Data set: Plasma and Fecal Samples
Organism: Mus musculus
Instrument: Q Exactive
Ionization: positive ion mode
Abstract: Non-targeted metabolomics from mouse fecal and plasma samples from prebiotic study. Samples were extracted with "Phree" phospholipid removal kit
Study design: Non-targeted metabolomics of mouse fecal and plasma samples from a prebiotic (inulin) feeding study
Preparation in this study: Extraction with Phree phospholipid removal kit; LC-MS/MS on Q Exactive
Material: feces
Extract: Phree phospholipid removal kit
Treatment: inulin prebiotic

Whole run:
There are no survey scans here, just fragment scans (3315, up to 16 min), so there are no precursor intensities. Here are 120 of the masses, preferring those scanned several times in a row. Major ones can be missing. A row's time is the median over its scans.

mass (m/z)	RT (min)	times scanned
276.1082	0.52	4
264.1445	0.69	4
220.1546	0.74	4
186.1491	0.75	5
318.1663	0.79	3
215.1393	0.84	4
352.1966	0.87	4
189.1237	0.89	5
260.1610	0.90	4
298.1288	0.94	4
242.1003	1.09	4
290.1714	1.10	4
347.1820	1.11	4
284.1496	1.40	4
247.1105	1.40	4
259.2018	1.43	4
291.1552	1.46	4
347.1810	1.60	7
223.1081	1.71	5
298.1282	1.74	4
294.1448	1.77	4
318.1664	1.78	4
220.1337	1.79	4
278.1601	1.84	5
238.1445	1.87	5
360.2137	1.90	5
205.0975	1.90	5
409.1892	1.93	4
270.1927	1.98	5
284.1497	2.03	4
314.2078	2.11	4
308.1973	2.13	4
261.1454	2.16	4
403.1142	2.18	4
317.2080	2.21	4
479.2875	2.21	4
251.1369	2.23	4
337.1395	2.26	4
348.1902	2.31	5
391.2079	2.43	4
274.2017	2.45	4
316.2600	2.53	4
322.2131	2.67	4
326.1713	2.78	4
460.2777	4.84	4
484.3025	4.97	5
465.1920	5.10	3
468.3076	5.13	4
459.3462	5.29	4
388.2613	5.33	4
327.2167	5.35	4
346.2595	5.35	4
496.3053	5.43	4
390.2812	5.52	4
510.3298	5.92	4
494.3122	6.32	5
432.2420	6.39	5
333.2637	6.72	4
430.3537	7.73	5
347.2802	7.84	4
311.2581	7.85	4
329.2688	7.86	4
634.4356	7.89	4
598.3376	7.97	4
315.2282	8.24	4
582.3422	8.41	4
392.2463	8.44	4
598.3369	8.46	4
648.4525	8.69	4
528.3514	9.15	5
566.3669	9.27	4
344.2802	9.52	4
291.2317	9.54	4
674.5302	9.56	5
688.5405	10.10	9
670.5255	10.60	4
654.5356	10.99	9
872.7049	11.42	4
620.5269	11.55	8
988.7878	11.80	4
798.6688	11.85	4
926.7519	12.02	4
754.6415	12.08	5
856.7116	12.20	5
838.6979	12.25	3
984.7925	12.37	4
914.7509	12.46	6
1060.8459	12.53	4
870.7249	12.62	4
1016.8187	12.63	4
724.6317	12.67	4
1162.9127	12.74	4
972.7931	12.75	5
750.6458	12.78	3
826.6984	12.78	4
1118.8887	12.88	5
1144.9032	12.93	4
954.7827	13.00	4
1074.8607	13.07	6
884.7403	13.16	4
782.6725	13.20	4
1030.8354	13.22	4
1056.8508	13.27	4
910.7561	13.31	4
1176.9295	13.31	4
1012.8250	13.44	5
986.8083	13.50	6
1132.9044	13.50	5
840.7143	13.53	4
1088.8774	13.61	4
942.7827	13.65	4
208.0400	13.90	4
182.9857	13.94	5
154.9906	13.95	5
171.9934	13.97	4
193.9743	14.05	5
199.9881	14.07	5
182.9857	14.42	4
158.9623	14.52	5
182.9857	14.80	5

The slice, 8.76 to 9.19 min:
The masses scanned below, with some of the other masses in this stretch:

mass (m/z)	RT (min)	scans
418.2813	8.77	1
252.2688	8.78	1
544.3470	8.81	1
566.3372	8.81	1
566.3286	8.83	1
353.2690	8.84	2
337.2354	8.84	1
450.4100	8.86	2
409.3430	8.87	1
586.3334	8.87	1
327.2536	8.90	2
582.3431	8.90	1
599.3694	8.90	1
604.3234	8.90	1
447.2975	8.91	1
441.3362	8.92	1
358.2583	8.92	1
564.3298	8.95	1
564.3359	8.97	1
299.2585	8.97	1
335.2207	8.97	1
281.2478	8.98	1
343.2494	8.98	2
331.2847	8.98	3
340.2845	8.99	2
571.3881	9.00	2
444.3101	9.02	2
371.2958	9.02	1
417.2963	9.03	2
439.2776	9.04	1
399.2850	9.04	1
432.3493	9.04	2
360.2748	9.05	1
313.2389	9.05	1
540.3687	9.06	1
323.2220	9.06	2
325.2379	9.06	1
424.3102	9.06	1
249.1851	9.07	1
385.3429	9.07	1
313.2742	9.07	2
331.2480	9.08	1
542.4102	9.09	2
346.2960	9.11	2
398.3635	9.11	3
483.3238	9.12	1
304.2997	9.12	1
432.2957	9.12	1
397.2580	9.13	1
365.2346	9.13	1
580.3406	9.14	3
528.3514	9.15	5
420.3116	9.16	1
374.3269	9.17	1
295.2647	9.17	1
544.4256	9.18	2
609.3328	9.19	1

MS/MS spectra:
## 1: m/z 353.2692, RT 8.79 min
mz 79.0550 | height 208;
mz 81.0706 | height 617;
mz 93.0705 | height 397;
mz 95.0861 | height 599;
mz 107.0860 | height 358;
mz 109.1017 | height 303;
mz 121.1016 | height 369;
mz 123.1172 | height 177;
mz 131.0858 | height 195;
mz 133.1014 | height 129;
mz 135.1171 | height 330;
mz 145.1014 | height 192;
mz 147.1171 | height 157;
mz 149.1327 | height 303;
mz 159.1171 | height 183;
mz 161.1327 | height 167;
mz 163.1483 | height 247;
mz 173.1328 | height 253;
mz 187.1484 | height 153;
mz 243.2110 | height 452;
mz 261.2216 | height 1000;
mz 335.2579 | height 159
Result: A weak lead: MG 18:3, C21H36O4, [M+H]+.
Peak assignments:
- 335.2579: C21H35O3+
- 261.2216: C18H29O+
- 243.2110: C18H27+
- 187.1484: C14H19+
- 173.1328: C13H17+
- 163.1483: C12H19+
- 161.1327: C12H17+
- 159.1171: C12H15+
- 149.1327: C11H17+
- 147.1171: C11H15+
- 145.1014: C11H13+
- 135.1171: C10H15+
- 133.1014: C10H13+
- 131.0858: C10H11+
- 123.1172: C9H15+
- 121.1016: C9H13+
- 109.1017: C8H13+
- 107.0860: C8H11+
- 95.0861: C7H11+
- 93.0705: C7H9+
- 81.0706: C6H9+
- 79.0550: C6H7+

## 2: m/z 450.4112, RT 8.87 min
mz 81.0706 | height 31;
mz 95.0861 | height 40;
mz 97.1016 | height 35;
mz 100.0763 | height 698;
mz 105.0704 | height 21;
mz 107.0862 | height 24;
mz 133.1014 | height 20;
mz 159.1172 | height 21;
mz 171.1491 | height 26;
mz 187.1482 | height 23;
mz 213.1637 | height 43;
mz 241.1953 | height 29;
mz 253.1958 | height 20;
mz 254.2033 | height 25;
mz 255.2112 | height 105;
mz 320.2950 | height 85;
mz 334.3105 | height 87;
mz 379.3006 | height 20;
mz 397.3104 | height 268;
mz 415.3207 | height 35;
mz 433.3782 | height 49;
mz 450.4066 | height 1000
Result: Fragments with one fitting formula: 100.0763 C5H10NO+, 97.1016 C7H13+, 95.0861 C7H11+.

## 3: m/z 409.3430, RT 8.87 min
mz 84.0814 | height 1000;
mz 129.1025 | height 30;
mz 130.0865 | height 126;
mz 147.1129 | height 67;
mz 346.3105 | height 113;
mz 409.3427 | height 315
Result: C24H45N2O3+; most likely C24H44N2O3 as [M+H]+. No structure assigned. Likely class: Carboxylic acids and derivatives.
Peak assignments:
- 409.3427: C24H45N2O3+ (precursor)
- 346.3105: C23H40NO+
- 147.1129: C6H15N2O2+
- 130.0865: C6H12NO2+
- 84.0814: C5H10N+

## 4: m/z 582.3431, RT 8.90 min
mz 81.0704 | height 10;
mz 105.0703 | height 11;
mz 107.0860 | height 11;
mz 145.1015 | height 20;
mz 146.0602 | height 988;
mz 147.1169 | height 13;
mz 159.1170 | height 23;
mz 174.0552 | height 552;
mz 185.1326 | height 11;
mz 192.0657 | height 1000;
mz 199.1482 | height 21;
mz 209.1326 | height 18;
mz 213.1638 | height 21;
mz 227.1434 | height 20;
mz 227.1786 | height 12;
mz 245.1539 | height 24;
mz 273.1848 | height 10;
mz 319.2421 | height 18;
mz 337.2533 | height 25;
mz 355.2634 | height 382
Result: C34H48NO7+; most likely C34H47NO7 as [M+H]+. No structure assigned. Likely class: Steroids and steroid derivatives.
Peak assignments:
- 355.2634: C24H35O2+
- 192.0657: C10H10NO3+
- 174.0552: C10H8NO2+
- 146.0602: C9H8NO+
Possible structures for C34H47NO7 [M+H]+ (probability):
- CC(CCC(=O)O)C1CCC2C3C(O)CC4CC(OC(=O)CC5C(=O)Nc6ccccc65)CCC4(C)C3CC(O)C12C (in silico): 0.17
- other: 0.83

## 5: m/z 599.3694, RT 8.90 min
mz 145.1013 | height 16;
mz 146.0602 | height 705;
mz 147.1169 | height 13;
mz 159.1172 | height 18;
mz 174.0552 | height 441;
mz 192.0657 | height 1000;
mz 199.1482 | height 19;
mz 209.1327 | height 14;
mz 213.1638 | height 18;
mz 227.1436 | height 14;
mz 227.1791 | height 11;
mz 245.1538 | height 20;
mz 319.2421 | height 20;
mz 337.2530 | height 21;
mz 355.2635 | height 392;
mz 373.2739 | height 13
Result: Comes out with scan 4, and together they fit one molecule, C34H47NO7, as [M+H]+ there and [M+NH4]+ here. So this ion is probably C34H51N2O7+.
Peak assignments:
- 355.2635: C24H35O2+
- 192.0657: C10H10NO3+
- 174.0552: C10H8NO2+
- 146.0602: C9H8NO+
Possible structures for C34H47NO7 [M+NH4]+ (probability):
- CC(CCC(=O)O)C1CCC2C3C(O)CC4CC(OC(=O)CC5C(=O)Nc6ccccc65)CCC4(C)C3CC(O)C12C (in silico): 0.15
- other: 0.85

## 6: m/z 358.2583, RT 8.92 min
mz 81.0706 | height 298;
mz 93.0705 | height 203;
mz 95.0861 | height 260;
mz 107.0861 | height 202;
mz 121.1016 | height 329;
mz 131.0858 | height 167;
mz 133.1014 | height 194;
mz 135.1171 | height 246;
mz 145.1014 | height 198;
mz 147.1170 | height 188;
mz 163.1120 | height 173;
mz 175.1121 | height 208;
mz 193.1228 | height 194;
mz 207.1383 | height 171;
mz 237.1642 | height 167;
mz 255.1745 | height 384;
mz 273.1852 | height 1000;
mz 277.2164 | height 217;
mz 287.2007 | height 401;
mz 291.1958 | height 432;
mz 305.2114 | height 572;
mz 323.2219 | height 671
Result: C19H36NO5+; most likely C19H32O5 as [M+NH4]+. No structure assigned. Likely class: Fatty Acyls.
Peak assignments:
- 323.2219: C19H31O4+
- 305.2114: C19H29O3+
- 291.1958: C18H27O3+
- 287.2007: C19H27O2+
- 277.2164: C18H29O2+
- 273.1852: C18H25O2+
- 255.1745: C18H23O+
- 193.1228: C12H17O2+
- 175.1121: C12H15O+
- 163.1120: C11H15O+
- 147.1170: C11H15+
- 145.1014: C11H13+
- 135.1171: C10H15+
- 133.1014: C10H13+
- 131.0858: C10H11+
- 121.1016: C9H13+
- 107.0861: C8H11+
- 95.0861: C7H11+
- 93.0705: C7H9+
- 81.0706: C6H9+

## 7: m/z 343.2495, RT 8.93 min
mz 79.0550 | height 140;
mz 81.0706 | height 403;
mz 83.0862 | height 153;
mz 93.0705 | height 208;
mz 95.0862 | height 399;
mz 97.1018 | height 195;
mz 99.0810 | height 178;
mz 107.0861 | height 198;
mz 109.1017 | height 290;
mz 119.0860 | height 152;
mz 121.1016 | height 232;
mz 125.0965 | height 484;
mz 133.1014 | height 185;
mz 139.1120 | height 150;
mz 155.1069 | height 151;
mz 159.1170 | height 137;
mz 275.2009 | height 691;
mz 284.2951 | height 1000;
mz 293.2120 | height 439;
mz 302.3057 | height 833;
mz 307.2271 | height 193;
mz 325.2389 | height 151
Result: Ion formula C19H35O5+; adduct and structure open.
Peak assignments:
- 325.2389: C19H33O4+
- 307.2271: C19H31O3+
- 293.2120: C18H29O3+
- 275.2009: C18H27O2+
- 159.1170: C12H15+
- 155.1069: C9H15O2+
- 139.1120: C9H15O+
- 133.1014: C10H13+
- 125.0965: C8H13O+
- 121.1016: C9H13+
- 119.0860: C9H11+
- 109.1017: C8H13+
- 107.0861: C8H11+
- 99.0810: C6H11O+
- 97.1018: C7H13+
- 95.0862: C7H11+
- 93.0705: C7H9+
- 83.0862: C6H11+
- 81.0706: C6H9+
- 79.0550: C6H7+

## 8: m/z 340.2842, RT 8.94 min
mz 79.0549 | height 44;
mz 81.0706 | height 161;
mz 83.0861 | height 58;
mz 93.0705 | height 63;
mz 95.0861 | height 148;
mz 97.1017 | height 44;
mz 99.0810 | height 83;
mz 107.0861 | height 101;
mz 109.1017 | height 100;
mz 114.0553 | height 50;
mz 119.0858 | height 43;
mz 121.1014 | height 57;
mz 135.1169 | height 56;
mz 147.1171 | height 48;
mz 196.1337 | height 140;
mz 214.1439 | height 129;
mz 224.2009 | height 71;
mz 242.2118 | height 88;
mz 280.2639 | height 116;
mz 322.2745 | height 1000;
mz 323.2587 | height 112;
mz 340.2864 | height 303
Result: Ion formula C20H38NO3+; adduct and structure open.
Peak assignments:
- 340.2864: C20H38NO3+ (precursor)
- 323.2587: C20H35O3+
- 322.2745: C20H36NO2+
- 280.2639: C18H34NO+
- 242.2118: C14H28NO2+
- 224.2009: C14H26NO+
- 214.1439: C11H20NO3+
- 196.1337: C11H18NO2+
- 147.1171: C11H15+
- 135.1169: C10H15+
- 121.1014: C9H13+
- 119.0858: C9H11+
- 114.0553: C5H8NO2+
- 109.1017: C8H13+
- 107.0861: C8H11+
- 99.0810: C6H11O+
- 97.1017: C7H13+
- 95.0861: C7H11+
- 93.0705: C7H9+
- 83.0861: C6H11+
- 81.0706: C6H9+
- 79.0549: C6H7+

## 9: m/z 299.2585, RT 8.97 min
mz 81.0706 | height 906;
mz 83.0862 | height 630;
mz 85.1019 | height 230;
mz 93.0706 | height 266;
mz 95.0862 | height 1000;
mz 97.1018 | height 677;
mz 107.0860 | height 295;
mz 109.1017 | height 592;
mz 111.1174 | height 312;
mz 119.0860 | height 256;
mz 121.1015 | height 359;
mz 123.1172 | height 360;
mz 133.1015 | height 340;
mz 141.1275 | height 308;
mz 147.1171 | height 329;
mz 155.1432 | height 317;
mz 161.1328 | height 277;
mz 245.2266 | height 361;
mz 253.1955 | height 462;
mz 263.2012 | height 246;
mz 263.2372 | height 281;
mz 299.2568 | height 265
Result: Ion formula C18H35O3+; adduct and structure open.
Peak assignments:
- 299.2568: C18H35O3+ (precursor)
- 263.2372: C18H31O+
- 245.2266: C18H29+
- 161.1328: C12H17+
- 155.1432: C10H19O+
- 147.1171: C11H15+
- 141.1275: C9H17O+
- 133.1015: C10H13+
- 123.1172: C9H15+
- 121.1015: C9H13+
- 119.0860: C9H11+
- 111.1174: C8H15+
- 109.1017: C8H13+
- 107.0860: C8H11+
- 97.1018: C7H13+
- 95.0862: C7H11+
- 93.0706: C7H9+
- 85.1019: C6H13+
- 83.0862: C6H11+
- 81.0706: C6H9+

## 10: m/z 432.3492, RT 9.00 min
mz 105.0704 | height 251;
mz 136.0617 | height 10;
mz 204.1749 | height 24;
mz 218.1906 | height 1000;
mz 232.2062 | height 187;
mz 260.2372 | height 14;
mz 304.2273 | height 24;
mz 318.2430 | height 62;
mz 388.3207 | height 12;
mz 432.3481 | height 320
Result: Ion formula C27H46NO3+; adduct and structure open.
Peak assignments:
- 432.3481: C27H46NO3+ (precursor)
- 318.2430: C20H32NO2+
- 232.2062: C16H26N+
- 218.1906: C15H24N+
- 105.0704: C8H9+

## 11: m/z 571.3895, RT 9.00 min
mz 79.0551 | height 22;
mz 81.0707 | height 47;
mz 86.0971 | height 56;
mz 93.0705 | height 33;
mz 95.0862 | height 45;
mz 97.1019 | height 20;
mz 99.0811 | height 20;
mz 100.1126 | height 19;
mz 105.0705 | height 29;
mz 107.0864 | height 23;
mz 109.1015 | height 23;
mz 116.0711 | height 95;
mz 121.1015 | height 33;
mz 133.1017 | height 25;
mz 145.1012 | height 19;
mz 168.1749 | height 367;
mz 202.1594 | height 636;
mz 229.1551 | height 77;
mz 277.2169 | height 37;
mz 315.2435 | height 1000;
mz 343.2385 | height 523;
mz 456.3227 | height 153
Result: Fragments with one fitting formula: 168.1749 C11H22N+, 116.0711 C5H10NO2+, 86.0971 C5H12N+. Formula candidates: C37H51N2O3+, score 0.43.

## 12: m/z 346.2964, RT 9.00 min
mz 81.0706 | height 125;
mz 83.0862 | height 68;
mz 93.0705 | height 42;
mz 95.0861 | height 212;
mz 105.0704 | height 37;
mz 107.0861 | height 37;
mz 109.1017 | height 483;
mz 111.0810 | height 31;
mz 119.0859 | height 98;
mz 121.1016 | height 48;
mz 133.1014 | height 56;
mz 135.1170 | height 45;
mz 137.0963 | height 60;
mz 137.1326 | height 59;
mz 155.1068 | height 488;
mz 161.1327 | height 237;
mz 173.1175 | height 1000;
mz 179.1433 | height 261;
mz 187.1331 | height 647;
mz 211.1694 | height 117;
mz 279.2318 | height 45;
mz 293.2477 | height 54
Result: A weak lead: FA 19:1;O2, C19H36O4, [M+NH4]+.
Peak assignments:
- 293.2477: C19H33O2+
- 279.2318: C18H31O2+
- 187.1331: C10H19O3+
- 179.1433: C12H19O+
- 173.1175: C9H17O3+
- 161.1327: C12H17+
- 155.1068: C9H15O2+
- 137.1326: C10H17+
- 137.0963: C9H13O+
- 135.1170: C10H15+
- 133.1014: C10H13+
- 121.1016: C9H13+
- 119.0859: C9H11+
- 109.1017: C8H13+
- 95.0861: C7H11+
- 93.0705: C7H9+
- 83.0862: C6H11+
- 81.0706: C6H9+

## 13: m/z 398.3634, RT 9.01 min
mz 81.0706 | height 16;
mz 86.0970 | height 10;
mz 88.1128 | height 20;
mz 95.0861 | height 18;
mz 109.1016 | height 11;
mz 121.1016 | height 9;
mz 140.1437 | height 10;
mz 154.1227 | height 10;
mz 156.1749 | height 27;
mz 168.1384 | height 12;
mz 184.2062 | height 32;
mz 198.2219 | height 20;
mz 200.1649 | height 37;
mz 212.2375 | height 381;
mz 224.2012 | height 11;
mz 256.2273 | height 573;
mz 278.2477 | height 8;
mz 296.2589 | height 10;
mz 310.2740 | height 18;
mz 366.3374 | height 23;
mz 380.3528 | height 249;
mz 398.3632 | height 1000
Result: C24H48NO3+; most likely C24H47NO3 as [M+H]+. No structure assigned.
Peak assignments:
- 398.3632: C24H48NO3+ (precursor)
- 380.3528: C24H46NO2+
- 366.3374: C23H44NO2+
- 256.2273: C15H30NO2+
- 212.2375: C14H30N+
- 200.1649: C11H22NO2+
- 184.2062: C12H26N+
- 156.1749: C10H22N+

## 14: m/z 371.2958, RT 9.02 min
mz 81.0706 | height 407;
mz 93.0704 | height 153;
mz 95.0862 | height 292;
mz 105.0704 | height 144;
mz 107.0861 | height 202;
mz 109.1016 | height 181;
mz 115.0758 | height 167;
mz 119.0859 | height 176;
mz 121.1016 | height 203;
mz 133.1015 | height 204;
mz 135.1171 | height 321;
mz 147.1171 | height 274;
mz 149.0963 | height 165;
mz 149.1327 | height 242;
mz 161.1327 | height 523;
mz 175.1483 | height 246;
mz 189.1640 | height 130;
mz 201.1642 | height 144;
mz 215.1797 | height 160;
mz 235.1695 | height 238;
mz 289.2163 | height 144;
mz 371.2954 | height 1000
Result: Ion formula C25H39O2+; adduct and structure open. Likely class: Steroids and steroid derivatives.
Peak assignments:
- 371.2954: C25H39O2+ (precursor)
- 289.2163: C19H29O2+
- 235.1695: C15H23O2+
- 215.1797: C16H23+
- 201.1642: C15H21+
- 189.1640: C14H21+
- 175.1483: C13H19+
- 161.1327: C12H17+
- 149.1327: C11H17+
- 149.0963: C10H13O+
- 147.1171: C11H15+
- 135.1171: C10H15+
- 133.1015: C10H13+
- 121.1016: C9H13+
- 119.0859: C9H11+
- 115.0758: C6H11O2+
- 109.1016: C8H13+
- 107.0861: C8H11+
- 105.0704: C8H9+
- 95.0862: C7H11+
- 93.0704: C7H9+
- 81.0706: C6H9+

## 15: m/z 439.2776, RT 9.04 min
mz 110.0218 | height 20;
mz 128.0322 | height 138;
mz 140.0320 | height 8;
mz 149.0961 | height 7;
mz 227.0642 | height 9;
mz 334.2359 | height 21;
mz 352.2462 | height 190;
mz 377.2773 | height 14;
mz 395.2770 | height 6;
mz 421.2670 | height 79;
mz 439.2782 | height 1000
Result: C21H40N2NaO6+; most likely C21H40N2O6 as [M+Na]+. No structure assigned. Likely class: Carboxylic acids and derivatives.
Peak assignments:
- 439.2782: C21H40N2NaO6+ (precursor)
- 421.2670: C21H38N2NaO5+
- 377.2773: C20H38N2NaO3+
- 352.2462: C18H35NNaO4+
- 334.2359: C18H33NNaO3+
- 227.0642: C7H12N2NaO5+
- 140.0320: C4H7NNaO3+
- 128.0322: C3H7NNaO3+
- 110.0218: C3H5NNaO2+
Possible structures for C21H40N2O6 [M+Na]+ (probability):
- CCCCCCCCCCCCCC(O)CC(=O)NCC(=O)NC(CO)C(=O)O (in silico): 0.07
- CC(C)CCCCCCCCCCC(O)CC(=O)NCC(=O)NC(CO)C(=O)O (in silico): 0.05
- other: 0.88

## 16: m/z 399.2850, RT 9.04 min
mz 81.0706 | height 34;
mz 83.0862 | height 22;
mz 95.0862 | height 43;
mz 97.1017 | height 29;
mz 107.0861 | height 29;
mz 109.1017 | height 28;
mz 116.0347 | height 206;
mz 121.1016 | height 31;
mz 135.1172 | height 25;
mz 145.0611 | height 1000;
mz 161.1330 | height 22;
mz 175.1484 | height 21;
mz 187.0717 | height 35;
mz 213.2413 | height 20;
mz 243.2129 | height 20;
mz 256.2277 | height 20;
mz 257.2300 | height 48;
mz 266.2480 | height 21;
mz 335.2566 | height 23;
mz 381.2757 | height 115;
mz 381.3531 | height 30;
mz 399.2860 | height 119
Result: Ion formula C21H39N2O5+; adduct and structure open. Likely class: Carboxylic acids and derivatives.
Peak assignments:
- 399.2860: C21H39N2O5+ (precursor)
- 381.2757: C21H37N2O4+
- 145.0611: C5H9N2O3+
- 116.0347: C4H6NO3+
- 95.0862: C7H11+

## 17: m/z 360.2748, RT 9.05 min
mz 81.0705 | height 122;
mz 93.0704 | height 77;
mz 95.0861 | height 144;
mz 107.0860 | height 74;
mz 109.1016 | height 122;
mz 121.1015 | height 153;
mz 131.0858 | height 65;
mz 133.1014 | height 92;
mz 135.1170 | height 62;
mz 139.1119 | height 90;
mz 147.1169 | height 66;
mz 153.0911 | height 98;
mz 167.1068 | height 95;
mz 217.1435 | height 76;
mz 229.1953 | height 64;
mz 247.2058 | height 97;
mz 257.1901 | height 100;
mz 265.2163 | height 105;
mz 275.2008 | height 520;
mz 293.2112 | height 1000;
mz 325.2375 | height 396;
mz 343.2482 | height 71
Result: Ion formula C19H38NO5+; adduct and structure open.
Peak assignments:
- 343.2482: C19H35O5+
- 325.2375: C19H33O4+
- 293.2112: C18H29O3+
- 275.2008: C18H27O2+
- 265.2163: C17H29O2+
- 257.1901: C18H25O+
- 247.2058: C17H27O+
- 229.1953: C17H25+
- 217.1435: C11H21O4+
- 167.1068: C10H15O2+
- 153.0911: C9H13O2+
- 147.1169: C11H15+
- 139.1119: C9H15O+
- 135.1170: C10H15+
- 133.1014: C10H13+
- 131.0858: C10H11+
- 121.1015: C9H13+
- 109.1016: C8H13+
- 107.0860: C8H11+
- 95.0861: C7H11+
- 93.0704: C7H9+
- 81.0705: C6H9+

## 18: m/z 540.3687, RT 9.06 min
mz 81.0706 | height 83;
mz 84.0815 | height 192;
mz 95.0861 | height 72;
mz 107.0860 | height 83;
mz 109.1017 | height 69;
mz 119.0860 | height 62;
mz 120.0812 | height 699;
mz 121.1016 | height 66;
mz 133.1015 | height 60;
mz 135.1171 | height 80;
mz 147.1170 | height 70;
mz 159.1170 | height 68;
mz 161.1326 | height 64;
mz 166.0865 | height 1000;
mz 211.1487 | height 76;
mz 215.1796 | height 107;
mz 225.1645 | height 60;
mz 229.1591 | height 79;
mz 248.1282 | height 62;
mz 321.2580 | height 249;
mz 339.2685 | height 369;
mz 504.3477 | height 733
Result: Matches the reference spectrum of Phe-DCA. Formula C33H49NO5, ion [M+H]+, structure C12CC(O)C3(C)C(C(C)CCC(=O)NC(Cc4ccccc4)C(=O)O)CCC3C1CCC1CC(O)CCC12C. Could also be Phe-HDCA (CC(CCC(=O)NC(Cc1ccccc1)C(=O)O)C1CCC2C3CC(O)C4CC(O)CCC4(C)C3CCC12C).
Peak assignments:
- 504.3477: C33H46NO3+
- 339.2685: C24H35O+
- 321.2580: C24H33+
- 248.1282: C14H18NO3+
- 229.1591: C16H21O+
- 225.1645: C17H21+
- 215.1796: C16H23+
- 211.1487: C16H19+
- 166.0865: C9H12NO2+
- 161.1326: C12H17+
- 159.1170: C12H15+
- 147.1170: C11H15+
- 135.1171: C10H15+
- 133.1015: C10H13+
- 121.1016: C9H13+
- 120.0812: C8H10N+
- 119.0860: C9H11+
- 109.1017: C8H13+
- 107.0860: C8H11+
- 95.0861: C7H11+
- 81.0706: C6H9+

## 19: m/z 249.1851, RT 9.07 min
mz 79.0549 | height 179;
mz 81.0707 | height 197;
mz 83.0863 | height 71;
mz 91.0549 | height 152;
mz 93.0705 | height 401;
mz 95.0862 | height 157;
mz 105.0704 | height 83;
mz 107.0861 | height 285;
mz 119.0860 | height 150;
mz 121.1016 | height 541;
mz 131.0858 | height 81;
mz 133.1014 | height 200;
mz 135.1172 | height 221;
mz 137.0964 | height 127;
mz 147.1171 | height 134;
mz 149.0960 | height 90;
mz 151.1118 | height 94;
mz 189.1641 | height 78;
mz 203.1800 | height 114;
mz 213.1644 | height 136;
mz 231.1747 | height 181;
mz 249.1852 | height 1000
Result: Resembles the [M+H-H2O]+ spectrum of FA 18:4;O (m/z 275.2006); the precursor differs by -C2H2. Ion formula C16H25O2+. The link is tentative.
Peak assignments:
- 249.1852: C16H25O2+ (precursor)
- 231.1747: C16H23O+
- 213.1644: C16H21+
- 203.1800: C15H23+
- 189.1641: C14H21+
- 151.1118: C10H15O+
- 149.0960: C10H13O+
- 147.1171: C11H15+
- 137.0964: C9H13O+
- 135.1172: C10H15+
- 133.1014: C10H13+
- 131.0858: C10H11+
- 121.1016: C9H13+
- 119.0860: C9H11+
- 107.0861: C8H11+
- 105.0704: C8H9+
- 95.0862: C7H11+
- 93.0705: C7H9+
- 91.0549: C7H7+
- 83.0863: C6H11+
- 81.0707: C6H9+
- 79.0549: C6H7+

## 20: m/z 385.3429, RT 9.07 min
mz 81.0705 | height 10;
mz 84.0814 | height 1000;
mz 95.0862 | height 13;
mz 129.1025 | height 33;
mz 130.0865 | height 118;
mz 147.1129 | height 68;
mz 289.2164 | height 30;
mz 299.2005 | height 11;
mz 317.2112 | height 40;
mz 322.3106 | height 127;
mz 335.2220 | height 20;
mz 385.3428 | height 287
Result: C22H45N2O3+; most likely C22H44N2O3 as [M+H]+. No structure assigned. Likely class: Carboxylic acids and derivatives.
Peak assignments:
- 385.3428: C22H45N2O3+ (precursor)
- 322.3106: C21H40NO+
- 147.1129: C6H15N2O2+
- 130.0865: C6H12NO2+
- 84.0814: C5H10N+
Possible structures for C22H44N2O3 [M+H]+ (probability):
- 2-amino-6-(hexadecanoylamino)hexanoic acid, CCCCCCCCCCCCCCCC(=O)NCCCCC(N)C(=O)O: 0.18
- Lys-C16:0, CCCCCCCCCCCCCCCC(=O)NC(CCCCN)C(=O)O: 0.12
- other: 0.70

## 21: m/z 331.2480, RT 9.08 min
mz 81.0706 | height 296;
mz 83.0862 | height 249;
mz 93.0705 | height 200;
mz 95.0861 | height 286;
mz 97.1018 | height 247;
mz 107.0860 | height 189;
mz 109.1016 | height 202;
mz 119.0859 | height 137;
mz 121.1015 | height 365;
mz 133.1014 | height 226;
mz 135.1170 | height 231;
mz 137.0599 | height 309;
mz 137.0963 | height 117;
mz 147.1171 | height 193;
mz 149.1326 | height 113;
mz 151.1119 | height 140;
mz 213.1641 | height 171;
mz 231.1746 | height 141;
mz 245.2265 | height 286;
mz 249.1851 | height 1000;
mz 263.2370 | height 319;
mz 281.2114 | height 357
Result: C18H35O5+; most likely C18H34O5 as [M+H]+. No structure assigned. Likely class: Fatty Acyls.
Peak assignments:
- 281.2114: C17H29O3+
- 249.1851: C16H25O2+
- 231.1746: C16H23O+
- 213.1641: C16H21+
- 151.1119: C10H15O+
- 149.1326: C11H17+
- 147.1171: C11H15+
- 137.0963: C9H13O+
- 137.0599: C8H9O2+
- 135.1170: C10H15+
- 133.1014: C10H13+
- 121.1015: C9H13+
- 119.0859: C9H11+
- 109.1016: C8H13+
- 107.0860: C8H11+
- 97.1018: C7H13+
- 95.0861: C7H11+
- 93.0705: C7H9+
- 83.0862: C6H11+
- 81.0706: C6H9+
Possible structures for C18H34O5 [M+H]+ (probability):
- COC(=O)CCCCCCCC(O)CCCCCCC(=O)OC (in silico): 0.12
- other: 0.88

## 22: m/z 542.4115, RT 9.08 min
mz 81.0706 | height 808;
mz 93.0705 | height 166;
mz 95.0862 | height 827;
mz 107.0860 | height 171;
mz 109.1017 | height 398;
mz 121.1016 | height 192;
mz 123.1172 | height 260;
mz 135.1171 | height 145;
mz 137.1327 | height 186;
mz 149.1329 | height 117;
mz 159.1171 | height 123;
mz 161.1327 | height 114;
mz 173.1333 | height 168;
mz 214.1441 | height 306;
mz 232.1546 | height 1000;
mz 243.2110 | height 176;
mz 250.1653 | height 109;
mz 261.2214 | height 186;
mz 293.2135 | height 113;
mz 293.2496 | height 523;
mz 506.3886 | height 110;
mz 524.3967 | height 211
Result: Fragments with one fitting formula: 173.1333 C13H17+, 161.1327 C12H17+, 159.1171 C12H15+, 149.1329 C11H17+, 137.1327 C10H17+, 135.1171 C10H15+, 123.1172 C9H15+, 121.1016 C9H13+, 109.1017 C8H13+, 107.0860 C8H11+, 95.0862 C7H11+, 93.0705 C7H9+, 81.0706 C6H9+.

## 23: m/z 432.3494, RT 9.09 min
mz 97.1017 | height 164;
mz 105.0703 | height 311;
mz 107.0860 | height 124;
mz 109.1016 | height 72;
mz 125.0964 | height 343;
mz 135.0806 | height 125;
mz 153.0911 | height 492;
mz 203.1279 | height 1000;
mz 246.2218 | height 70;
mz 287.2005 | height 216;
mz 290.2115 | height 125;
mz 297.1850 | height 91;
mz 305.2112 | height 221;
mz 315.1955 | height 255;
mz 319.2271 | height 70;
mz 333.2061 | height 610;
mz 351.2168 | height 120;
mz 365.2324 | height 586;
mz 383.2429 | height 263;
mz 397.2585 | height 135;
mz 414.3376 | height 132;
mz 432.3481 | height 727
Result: Ion formula probably C27H46NO3+. This scan alone may not settle the call.

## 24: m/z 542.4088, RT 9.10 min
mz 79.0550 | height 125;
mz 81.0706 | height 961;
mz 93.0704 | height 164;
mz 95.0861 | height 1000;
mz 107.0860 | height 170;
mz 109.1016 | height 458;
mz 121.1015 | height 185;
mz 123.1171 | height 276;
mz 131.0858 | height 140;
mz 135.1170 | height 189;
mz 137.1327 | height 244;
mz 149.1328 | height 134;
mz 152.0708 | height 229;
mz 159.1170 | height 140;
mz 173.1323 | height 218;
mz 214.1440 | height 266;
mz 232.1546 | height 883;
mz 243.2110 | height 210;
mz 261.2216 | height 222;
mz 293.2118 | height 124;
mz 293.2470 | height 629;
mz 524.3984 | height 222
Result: Precursor ion composition C27H62NO5P2+; no structure assigned.
Peak assignments:
- 524.3984: C27H60NO4P2+
- 293.2470: C19H33O2+
- 261.2216: C18H29O+
- 243.2110: C18H27+
- 173.1323: C13H17+
- 159.1170: C12H15+
- 152.0708: C8H10NO2+
- 149.1328: C11H17+
- 137.1327: C10H17+
- 135.1170: C10H15+
- 131.0858: C10H11+
- 123.1171: C9H15+
- 121.1015: C9H13+
- 109.1016: C8H13+
- 107.0860: C8H11+
- 95.0861: C7H11+
- 93.0704: C7H9+
- 81.0706: C6H9+
- 79.0550: C6H7+

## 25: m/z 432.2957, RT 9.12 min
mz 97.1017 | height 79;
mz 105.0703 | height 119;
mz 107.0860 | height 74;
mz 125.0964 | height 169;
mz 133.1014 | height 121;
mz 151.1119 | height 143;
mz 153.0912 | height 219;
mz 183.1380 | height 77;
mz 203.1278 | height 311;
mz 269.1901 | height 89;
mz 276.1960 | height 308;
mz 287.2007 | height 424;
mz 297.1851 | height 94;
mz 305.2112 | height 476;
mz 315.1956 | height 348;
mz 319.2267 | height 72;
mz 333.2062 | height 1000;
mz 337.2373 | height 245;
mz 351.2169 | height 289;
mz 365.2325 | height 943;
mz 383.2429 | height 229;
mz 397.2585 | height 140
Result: C22H42NO7+; most likely C22H38O7 as [M+NH4]+. No structure assigned.
Peak assignments:
- 397.2585: C22H37O6+
- 383.2429: C21H35O6+
- 365.2325: C21H33O5+
- 351.2169: C20H31O5+
- 337.2373: C20H33O4+
- 333.2062: C20H29O4+
- 319.2267: C20H31O3+
- 315.1956: C20H27O3+
- 305.2112: C19H29O3+
- 287.2007: C19H27O2+
- 269.1901: C19H25O+
- 203.1278: C10H19O4+
- 183.1380: C11H19O2+
- 153.0912: C9H13O2+
- 151.1119: C10H15O+
- 133.1014: C10H13+
- 125.0964: C8H13O+
- 107.0860: C8H11+
- 105.0703: C8H9+
- 97.1017: C7H13+

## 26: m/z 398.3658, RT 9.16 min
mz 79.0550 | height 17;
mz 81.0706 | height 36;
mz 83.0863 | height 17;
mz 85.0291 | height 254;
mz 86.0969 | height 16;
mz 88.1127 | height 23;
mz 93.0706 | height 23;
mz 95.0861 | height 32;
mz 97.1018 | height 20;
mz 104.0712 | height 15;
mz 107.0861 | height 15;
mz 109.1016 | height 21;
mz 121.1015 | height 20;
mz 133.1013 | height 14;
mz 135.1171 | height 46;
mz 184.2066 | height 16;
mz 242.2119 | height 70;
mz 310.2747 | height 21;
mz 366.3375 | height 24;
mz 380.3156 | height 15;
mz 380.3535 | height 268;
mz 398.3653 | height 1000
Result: Fragments with one fitting formula: 135.1171 C10H15+, 133.1013 C10H13+, 121.1015 C9H13+, 109.1016 C8H13+, 107.0861 C8H11+, 104.0712 C4H10NO2+, 97.1018 C7H13+, 95.0861 C7H11+, 93.0706 C7H9+, 88.1127 C5H14N+, 86.0969 C5H12N+, 85.0291 C4H5O2+, 83.0863 C6H11+, 81.0706 C6H9+, 79.0550 C6H7+.

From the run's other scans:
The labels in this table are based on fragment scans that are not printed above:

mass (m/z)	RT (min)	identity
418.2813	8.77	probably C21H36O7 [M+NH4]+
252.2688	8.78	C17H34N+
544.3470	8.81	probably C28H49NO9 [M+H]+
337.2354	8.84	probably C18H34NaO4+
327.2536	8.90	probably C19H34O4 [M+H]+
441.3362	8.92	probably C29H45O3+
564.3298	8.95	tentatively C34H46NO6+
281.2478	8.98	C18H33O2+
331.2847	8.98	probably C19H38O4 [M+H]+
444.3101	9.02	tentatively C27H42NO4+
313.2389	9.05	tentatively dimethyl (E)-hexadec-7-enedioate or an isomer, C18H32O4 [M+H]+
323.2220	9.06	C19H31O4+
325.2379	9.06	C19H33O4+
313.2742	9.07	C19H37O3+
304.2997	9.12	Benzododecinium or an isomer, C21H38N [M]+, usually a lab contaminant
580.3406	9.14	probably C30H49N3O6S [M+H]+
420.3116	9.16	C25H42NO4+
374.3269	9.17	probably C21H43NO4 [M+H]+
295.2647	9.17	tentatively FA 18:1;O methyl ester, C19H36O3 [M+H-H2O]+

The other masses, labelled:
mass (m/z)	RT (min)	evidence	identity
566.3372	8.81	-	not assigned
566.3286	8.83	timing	probably [M+Na]+ of the molecule that gives 544.3470 (C28H49NO9)
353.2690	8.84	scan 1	tentatively MG 18:3, C21H36O4 [M+H]+
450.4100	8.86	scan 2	not assigned
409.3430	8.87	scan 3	probably C24H44N2O3 [M+H]+
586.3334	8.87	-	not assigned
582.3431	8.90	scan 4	probably C34H47NO7 [M+H]+
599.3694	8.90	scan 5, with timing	probably [M+NH4]+ of the molecule that gives 582.3431 (C34H47NO7)
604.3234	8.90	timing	probably [M+Na]+ of the molecule that gives 582.3431 (C34H47NO7)
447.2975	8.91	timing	probably [M+K]+ of the molecule that gives 409.3430 (C24H44N2O3)
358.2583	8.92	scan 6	probably C19H32O5 [M+NH4]+
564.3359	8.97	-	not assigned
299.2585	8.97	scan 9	C18H35O3+
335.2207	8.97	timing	probably [M+Na]+ of the molecule that gives 313.2389 (tentatively dimethyl (E)-hexadec-7-enedioate or an isomer)
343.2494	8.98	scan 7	C19H35O5+
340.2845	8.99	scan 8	C20H38NO3+
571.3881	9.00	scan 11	not assigned
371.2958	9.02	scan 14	C25H39O2+
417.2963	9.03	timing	probably [M+H]+ of the molecule that gives 439.2776 (C21H40N2O6)
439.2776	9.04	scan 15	probably C21H40N2O6 [M+Na]+
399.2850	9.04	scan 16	C21H39N2O5+
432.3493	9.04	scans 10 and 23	C27H46NO3+
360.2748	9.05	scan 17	C19H38NO5+
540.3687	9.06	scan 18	putatively Phe-DCA or an isomer, C33H49NO5 [M+H]+
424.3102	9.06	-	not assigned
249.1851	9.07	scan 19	C16H25O2+
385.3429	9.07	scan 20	probably C22H44N2O3 [M+H]+
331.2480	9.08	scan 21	probably C18H34O5 [M+H]+
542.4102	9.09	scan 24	C27H62NO5P2+
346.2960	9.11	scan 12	tentatively FA 19:1;O2, C19H36O4 [M+NH4]+
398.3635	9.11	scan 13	probably C24H47NO3 [M+H]+
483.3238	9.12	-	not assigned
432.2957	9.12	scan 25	probably C22H38O7 [M+NH4]+
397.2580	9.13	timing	probably [M+H-H2O]+ of the molecule that gives 432.2957 (C22H38O7)
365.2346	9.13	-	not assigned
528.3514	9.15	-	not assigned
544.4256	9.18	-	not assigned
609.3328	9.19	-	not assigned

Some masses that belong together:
- At 8.81 min, 2 masses probably come from one molecule, C28H49NO9: 544.3470 [M+H]+ and 566.3286 [M+Na]+.
- At 8.87 min, 2 masses probably come from one molecule, C24H44N2O3: 409.3430 [M+H]+ and 447.2975 [M+K]+.
- At 8.90 min, 3 masses probably come from one molecule, C34H47NO7: 582.3431 [M+H]+, 604.3234 [M+Na]+ and 599.3694 [M+NH4]+.
- At 9.04 min, 2 masses probably come from one molecule, C21H40N2O6: 439.2776 [M+Na]+ and 417.2963 [M+H]+.
- At 9.05 min, 2 masses probably come from one molecule, tentatively dimethyl (E)-hexadec-7-enedioate or an isomer (C18H32O4): 313.2389 [M+H]+ and 335.2207 [M+Na]+.
- At 9.12 min, 2 masses probably come from one molecule, C22H38O7: 432.2957 [M+NH4]+ and 397.2580 [M+H-H2O]+.